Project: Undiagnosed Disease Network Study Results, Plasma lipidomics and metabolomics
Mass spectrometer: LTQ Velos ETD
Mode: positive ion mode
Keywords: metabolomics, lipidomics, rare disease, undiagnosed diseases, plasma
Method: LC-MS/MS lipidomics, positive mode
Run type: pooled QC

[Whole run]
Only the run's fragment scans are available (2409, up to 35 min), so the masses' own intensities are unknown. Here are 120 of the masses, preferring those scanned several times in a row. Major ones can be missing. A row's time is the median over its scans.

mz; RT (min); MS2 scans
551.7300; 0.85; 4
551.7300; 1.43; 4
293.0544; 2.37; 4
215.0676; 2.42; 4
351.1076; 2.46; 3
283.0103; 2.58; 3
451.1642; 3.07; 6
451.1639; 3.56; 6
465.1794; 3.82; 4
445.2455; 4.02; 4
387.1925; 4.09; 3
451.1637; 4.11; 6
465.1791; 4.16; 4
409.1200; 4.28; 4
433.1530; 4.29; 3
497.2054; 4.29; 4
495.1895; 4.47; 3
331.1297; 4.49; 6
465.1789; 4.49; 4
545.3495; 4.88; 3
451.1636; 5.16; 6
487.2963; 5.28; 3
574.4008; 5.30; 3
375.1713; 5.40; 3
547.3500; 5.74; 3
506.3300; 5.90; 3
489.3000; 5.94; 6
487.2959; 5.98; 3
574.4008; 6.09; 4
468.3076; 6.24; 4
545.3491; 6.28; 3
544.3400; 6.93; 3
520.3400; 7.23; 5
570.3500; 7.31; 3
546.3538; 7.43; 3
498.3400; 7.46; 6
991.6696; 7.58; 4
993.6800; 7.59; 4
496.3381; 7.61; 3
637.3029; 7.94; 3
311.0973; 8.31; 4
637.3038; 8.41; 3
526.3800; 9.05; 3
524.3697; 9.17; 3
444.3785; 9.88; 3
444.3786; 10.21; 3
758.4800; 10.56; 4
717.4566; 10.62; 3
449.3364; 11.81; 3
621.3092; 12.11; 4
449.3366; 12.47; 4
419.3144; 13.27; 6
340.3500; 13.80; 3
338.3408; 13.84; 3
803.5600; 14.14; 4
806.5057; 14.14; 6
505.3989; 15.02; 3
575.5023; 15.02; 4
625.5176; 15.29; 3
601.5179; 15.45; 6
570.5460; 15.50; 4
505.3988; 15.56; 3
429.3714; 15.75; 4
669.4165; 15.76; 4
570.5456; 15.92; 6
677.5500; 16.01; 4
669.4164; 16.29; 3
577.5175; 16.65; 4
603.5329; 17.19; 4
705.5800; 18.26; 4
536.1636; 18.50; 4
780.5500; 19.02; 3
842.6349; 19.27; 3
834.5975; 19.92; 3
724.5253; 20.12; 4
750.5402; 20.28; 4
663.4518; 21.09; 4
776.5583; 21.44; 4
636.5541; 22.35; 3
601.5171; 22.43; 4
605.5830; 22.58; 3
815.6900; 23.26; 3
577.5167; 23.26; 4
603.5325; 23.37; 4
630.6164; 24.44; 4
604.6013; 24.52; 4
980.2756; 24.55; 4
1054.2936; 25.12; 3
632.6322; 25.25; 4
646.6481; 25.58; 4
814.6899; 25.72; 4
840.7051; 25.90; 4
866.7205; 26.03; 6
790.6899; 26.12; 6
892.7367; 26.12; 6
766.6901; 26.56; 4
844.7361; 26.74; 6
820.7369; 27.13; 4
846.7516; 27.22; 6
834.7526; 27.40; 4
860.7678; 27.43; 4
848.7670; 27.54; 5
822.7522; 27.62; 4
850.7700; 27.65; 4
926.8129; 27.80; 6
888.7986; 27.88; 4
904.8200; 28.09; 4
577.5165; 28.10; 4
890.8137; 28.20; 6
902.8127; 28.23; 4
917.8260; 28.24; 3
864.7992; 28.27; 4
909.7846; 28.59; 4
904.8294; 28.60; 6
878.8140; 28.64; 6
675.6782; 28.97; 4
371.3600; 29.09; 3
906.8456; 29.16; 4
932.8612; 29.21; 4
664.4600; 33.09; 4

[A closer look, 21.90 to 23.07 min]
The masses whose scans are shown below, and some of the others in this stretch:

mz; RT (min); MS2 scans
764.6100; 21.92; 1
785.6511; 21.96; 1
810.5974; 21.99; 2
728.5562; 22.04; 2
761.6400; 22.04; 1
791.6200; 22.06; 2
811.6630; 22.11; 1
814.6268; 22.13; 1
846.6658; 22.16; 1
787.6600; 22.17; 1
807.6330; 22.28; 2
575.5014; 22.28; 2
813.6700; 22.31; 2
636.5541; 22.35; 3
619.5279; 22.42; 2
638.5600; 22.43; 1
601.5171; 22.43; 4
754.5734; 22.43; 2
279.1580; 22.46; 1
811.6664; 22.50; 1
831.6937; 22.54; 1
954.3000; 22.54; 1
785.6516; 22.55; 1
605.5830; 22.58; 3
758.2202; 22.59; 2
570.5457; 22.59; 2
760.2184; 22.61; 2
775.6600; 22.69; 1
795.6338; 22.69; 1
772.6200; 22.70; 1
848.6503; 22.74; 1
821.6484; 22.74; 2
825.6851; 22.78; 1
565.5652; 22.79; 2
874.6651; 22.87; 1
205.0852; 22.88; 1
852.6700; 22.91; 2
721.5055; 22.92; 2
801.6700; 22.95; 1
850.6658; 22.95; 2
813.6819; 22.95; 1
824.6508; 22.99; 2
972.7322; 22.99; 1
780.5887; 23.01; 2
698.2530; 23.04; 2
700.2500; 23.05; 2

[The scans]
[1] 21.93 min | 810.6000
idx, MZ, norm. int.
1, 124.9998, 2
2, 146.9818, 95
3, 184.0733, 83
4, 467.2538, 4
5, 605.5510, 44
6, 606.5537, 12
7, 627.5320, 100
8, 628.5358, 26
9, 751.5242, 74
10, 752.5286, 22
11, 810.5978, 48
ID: Best ion formula, uncertain: C44H86NNaO8P+. A better scan would help confirm this.
Assigned peaks: 146.9818 C2H5NaO4P+ | 467.2538 C23H41NaO6P+ | 605.5510 C39H73O4+ | 751.5242 C41H77NaO8P+ (loss of C3H9N) | 810.5978 C44H86NNaO8P+ (precursor)

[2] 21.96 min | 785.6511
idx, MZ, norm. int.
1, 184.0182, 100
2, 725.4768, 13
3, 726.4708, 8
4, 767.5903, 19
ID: Composition C45H90N2O6P+; not identified further. A better scan would help confirm this.

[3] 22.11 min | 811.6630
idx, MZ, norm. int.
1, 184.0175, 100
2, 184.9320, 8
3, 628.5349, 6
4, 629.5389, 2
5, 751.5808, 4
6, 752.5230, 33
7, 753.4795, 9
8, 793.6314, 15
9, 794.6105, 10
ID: Likely the lipid SM 42:3;O2 (C47H91N2O6P, [M+H]+). A better scan would help confirm this.
Assigned peaks: 793.6314 C47H88NO6P+•

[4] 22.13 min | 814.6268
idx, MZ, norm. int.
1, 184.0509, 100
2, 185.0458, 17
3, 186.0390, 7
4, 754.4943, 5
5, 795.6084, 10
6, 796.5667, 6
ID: Best ion formula, uncertain: C46H89NO8P+. A better scan would help confirm this.
Assigned peaks: 184.0509 C12H8O2+• | 186.0390 C7H8NO5+

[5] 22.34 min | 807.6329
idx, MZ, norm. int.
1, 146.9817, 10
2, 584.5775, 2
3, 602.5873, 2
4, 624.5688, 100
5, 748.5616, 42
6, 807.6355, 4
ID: A weak lead: SM 40:2;O2, C45H89N2O6P, [M+Na]+.
Assigned peaks: 146.9817 C2H5NaO4P+ | 748.5616 C42H80NNaO6P+ (loss of C3H9N) | 807.6355 C45H89N2NaO6P+ (precursor)

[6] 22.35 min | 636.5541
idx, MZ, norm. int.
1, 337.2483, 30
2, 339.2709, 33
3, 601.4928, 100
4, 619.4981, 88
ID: Best ion formula, uncertain: C39H74NO5+. Some main peaks are unassigned, so the spectrum may be mixed.

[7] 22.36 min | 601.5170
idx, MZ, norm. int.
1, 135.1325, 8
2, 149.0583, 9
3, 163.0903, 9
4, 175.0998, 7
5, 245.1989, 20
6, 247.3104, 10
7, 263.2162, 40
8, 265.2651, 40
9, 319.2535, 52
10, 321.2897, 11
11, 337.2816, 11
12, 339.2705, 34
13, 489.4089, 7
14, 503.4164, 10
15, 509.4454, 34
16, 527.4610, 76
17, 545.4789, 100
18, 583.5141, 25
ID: Best ion formula, uncertain: C39H69O4+. A better scan would help confirm this. Some main peaks are unassigned, so the spectrum may be mixed.

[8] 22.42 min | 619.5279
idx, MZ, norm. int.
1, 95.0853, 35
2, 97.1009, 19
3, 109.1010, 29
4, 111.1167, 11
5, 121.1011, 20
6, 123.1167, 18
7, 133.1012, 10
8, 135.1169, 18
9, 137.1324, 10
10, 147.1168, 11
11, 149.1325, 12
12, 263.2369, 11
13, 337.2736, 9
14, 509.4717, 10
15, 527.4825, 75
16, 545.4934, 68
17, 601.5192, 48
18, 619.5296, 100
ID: Likely formula C39H70O5 ([M+H]+, ion C39H71O5+).
Assigned peaks: 95.0853 C7H11+ | 97.1009 C7H13+ | 109.1010 C8H13+ | 111.1167 C8H15+ | 121.1011 C9H13+ | 123.1167 C9H15+ | 133.1012 C10H13+ | 135.1169 C10H15+ | 137.1324 C10H17+ | 147.1168 C11H15+ | 149.1325 C11H17+ | 263.2369 C18H31O+ | 337.2736 C21H37O3+ | 509.4717 C36H61O+ | 527.4825 C36H63O2+ (loss of C3H8O3) | 545.4934 C36H65O3+ (loss of C3H6O2) | 601.5192 C39H69O4+ (loss of H2O) | 619.5296 C39H71O5+ (precursor)

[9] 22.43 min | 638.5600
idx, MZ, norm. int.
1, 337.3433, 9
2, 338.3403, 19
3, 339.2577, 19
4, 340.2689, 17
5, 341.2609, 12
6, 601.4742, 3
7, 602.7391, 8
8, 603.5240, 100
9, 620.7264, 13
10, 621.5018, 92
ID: Reads as inorganic or metal-containing ion.

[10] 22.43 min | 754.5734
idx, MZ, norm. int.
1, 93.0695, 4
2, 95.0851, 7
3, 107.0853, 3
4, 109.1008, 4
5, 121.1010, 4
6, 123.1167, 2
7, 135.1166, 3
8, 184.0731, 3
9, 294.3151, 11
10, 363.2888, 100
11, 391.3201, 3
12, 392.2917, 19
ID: Composition C43H81NO7P+; not identified further.
Assigned peaks: 95.0851 C7H11+ | 121.1010 C9H13+ | 294.3151 C20H40N+ | 363.2888 C23H39O3+ | 392.2917 C20H43NO4P+

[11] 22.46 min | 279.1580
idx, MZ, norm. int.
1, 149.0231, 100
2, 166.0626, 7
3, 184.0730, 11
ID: Tentatively Dibutyl phthalate, CCCCOC(=O)c1ccccc1C(=O)OCCCC or a related isomer (C16H22O4, [M+H]+). Likely class: Benzene and substituted derivatives.
Assigned peaks: 149.0231 C8H5O3+

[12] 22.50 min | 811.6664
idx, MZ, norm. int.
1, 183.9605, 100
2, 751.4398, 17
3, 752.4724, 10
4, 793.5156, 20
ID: Best ion formula, uncertain: C47H92N2O6P+. A better scan would help confirm this. Some main peaks are unassigned, so the spectrum may be mixed.

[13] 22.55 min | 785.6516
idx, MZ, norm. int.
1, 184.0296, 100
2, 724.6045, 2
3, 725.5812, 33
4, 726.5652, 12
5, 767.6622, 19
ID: Best ion formula, uncertain: C45H90N2O6P+.

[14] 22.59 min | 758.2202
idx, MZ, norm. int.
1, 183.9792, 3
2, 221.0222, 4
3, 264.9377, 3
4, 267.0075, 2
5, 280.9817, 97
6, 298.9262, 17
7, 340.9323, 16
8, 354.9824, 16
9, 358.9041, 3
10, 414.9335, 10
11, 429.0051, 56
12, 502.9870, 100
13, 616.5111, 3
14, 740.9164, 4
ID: Reads as siloxane background ion. A better scan would help confirm this.

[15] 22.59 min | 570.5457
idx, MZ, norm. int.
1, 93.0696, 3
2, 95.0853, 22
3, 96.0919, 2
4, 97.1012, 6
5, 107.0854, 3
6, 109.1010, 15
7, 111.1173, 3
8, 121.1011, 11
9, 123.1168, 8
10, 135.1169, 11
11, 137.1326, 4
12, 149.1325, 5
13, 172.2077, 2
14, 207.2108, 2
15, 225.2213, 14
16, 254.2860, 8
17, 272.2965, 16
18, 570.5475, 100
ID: Low-mass fragments fit 149.1325 C11H17+, 137.1326 C10H17+, 135.1169 C10H15+, 123.1168 C9H15+, 121.1011 C9H13+, 111.1173 C8H15+, 109.1010 C8H13+, 107.0854 C8H11+, 97.1012 C7H13+, 95.0853 C7H11+, 93.0696 C7H9+.

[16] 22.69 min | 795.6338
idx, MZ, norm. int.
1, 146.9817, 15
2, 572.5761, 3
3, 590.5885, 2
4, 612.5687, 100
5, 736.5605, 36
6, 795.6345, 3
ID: Likely formula C44H89N2O6P ([M+Na]+, ion C44H89N2NaO6P+). Likely class: Sphingolipids.
Assigned peaks: 146.9817 C2H5NaO4P+ | 736.5605 C41H80NNaO6P+ (loss of C3H9N) | 795.6345 C44H89N2NaO6P+ (precursor)

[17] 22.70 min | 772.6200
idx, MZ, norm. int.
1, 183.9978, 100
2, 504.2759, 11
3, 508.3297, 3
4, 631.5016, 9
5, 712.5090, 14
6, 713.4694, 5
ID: Best ion formula, uncertain: C44H87NO7P+. A better scan would help confirm this. Some main peaks are unassigned, so the spectrum may be mixed.

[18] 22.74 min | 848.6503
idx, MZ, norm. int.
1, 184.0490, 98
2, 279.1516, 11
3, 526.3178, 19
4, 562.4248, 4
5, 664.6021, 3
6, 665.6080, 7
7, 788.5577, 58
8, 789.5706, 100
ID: Best ion formula, uncertain: C50H91NO7P+. A better scan would help confirm this.

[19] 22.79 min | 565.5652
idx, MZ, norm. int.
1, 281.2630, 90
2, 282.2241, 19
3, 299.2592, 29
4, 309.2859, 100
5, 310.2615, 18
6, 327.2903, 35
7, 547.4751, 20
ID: Composition C36H73N2O2+; not identified further. A better scan would help confirm this. Some main peaks are unassigned, so the spectrum may be mixed.

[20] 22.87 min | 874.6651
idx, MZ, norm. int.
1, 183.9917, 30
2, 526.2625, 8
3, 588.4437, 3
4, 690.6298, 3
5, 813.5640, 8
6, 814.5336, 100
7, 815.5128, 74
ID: Best ion formula, uncertain: C52H93NO7P+. A better scan would help confirm this. Some main peaks are unassigned, so the spectrum may be mixed.

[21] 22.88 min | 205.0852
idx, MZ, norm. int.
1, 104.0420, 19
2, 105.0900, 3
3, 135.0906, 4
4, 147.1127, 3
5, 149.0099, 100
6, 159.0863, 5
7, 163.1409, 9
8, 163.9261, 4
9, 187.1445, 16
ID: Best ion formula, uncertain: C12H13O3+. A better scan would help confirm this. Some main peaks are unassigned, so the spectrum may be mixed.

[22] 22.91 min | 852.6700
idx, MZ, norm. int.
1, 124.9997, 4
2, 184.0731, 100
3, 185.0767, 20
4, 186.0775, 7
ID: A weak lead: PC O-42:5, C50H92NO7P, [M+H]+. What was isolated is the M+2 isotope of that ion.

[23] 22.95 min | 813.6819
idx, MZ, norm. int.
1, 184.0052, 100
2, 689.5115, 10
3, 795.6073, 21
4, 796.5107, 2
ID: Best ion formula, uncertain: C47H94N2O6P+. A better scan would help confirm this. Some main peaks are unassigned, so the spectrum may be mixed.

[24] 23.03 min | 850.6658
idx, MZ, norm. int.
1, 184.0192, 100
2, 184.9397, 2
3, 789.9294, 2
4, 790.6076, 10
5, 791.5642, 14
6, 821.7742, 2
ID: Best ion formula, uncertain: C50H93NO7P+. A better scan would help confirm this. Some main peaks are unassigned, so the spectrum may be mixed.

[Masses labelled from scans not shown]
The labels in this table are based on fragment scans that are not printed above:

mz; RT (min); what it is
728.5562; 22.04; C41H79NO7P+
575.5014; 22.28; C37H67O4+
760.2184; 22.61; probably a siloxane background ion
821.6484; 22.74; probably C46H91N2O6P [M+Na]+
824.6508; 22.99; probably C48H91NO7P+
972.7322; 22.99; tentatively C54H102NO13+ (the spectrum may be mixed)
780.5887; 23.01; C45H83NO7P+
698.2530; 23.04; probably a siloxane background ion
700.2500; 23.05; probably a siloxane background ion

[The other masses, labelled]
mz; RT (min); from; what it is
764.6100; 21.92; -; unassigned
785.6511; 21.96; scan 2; probably C45H90N2O6P+
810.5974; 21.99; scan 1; tentatively C44H86NNaO8P+
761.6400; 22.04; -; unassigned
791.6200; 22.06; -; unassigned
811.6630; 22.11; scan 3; likely SM 42:3;O2, C47H91N2O6P [M+H]+
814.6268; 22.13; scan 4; tentatively C46H89NO8P+
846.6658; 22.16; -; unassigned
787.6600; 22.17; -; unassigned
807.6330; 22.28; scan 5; tentatively SM 40:2;O2, C45H89N2O6P [M+Na]+
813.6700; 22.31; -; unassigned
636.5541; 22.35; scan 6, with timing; probably [M+NH4]+ of the molecule that gives 619.5279 (C39H70O5)
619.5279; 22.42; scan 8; probably C39H70O5 [M+H]+
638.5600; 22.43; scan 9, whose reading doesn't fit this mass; unassigned
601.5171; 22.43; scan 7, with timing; probably [M+H-H2O]+ of the molecule that gives 619.5279 (C39H70O5)
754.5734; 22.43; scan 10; C43H81NO7P+
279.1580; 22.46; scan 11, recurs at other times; tentatively Dibutyl phthalate or an isomer, C16H22O4 [M+H]+, usually a lab contaminant (perhaps background, or a peak's tail)
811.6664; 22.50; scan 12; tentatively C47H92N2O6P+ (the spectrum may be mixed)
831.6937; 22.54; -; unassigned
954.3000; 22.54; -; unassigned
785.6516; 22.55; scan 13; tentatively C45H90N2O6P+
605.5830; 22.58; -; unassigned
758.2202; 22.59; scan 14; probably a siloxane background ion
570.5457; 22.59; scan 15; unassigned
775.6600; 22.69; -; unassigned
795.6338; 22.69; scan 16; probably C44H89N2O6P [M+Na]+
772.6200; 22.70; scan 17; tentatively C44H87NO7P+ (the spectrum may be mixed)
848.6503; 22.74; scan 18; tentatively C50H91NO7P+
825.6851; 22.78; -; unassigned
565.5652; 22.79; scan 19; probably C36H73N2O2+ (the spectrum may be mixed)
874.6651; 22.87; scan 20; tentatively C52H93NO7P+ (the spectrum may be mixed)
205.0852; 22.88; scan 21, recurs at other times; tentatively C12H13O3+ (the spectrum may be mixed) (perhaps background, or a peak's tail)
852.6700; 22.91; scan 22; perhaps an isotope peak of C50H93NO7P+
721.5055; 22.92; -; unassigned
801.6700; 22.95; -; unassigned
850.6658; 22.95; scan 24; tentatively C50H93NO7P+ (the spectrum may be mixed)
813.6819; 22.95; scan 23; tentatively C47H94N2O6P+ (the spectrum may be mixed)

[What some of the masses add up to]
- At 22.42 min, 3 masses probably come from one molecule, C39H70O5: 619.5279 [M+H]+, 636.5541 [M+NH4]+ and 601.5171 [M+H-H2O]+.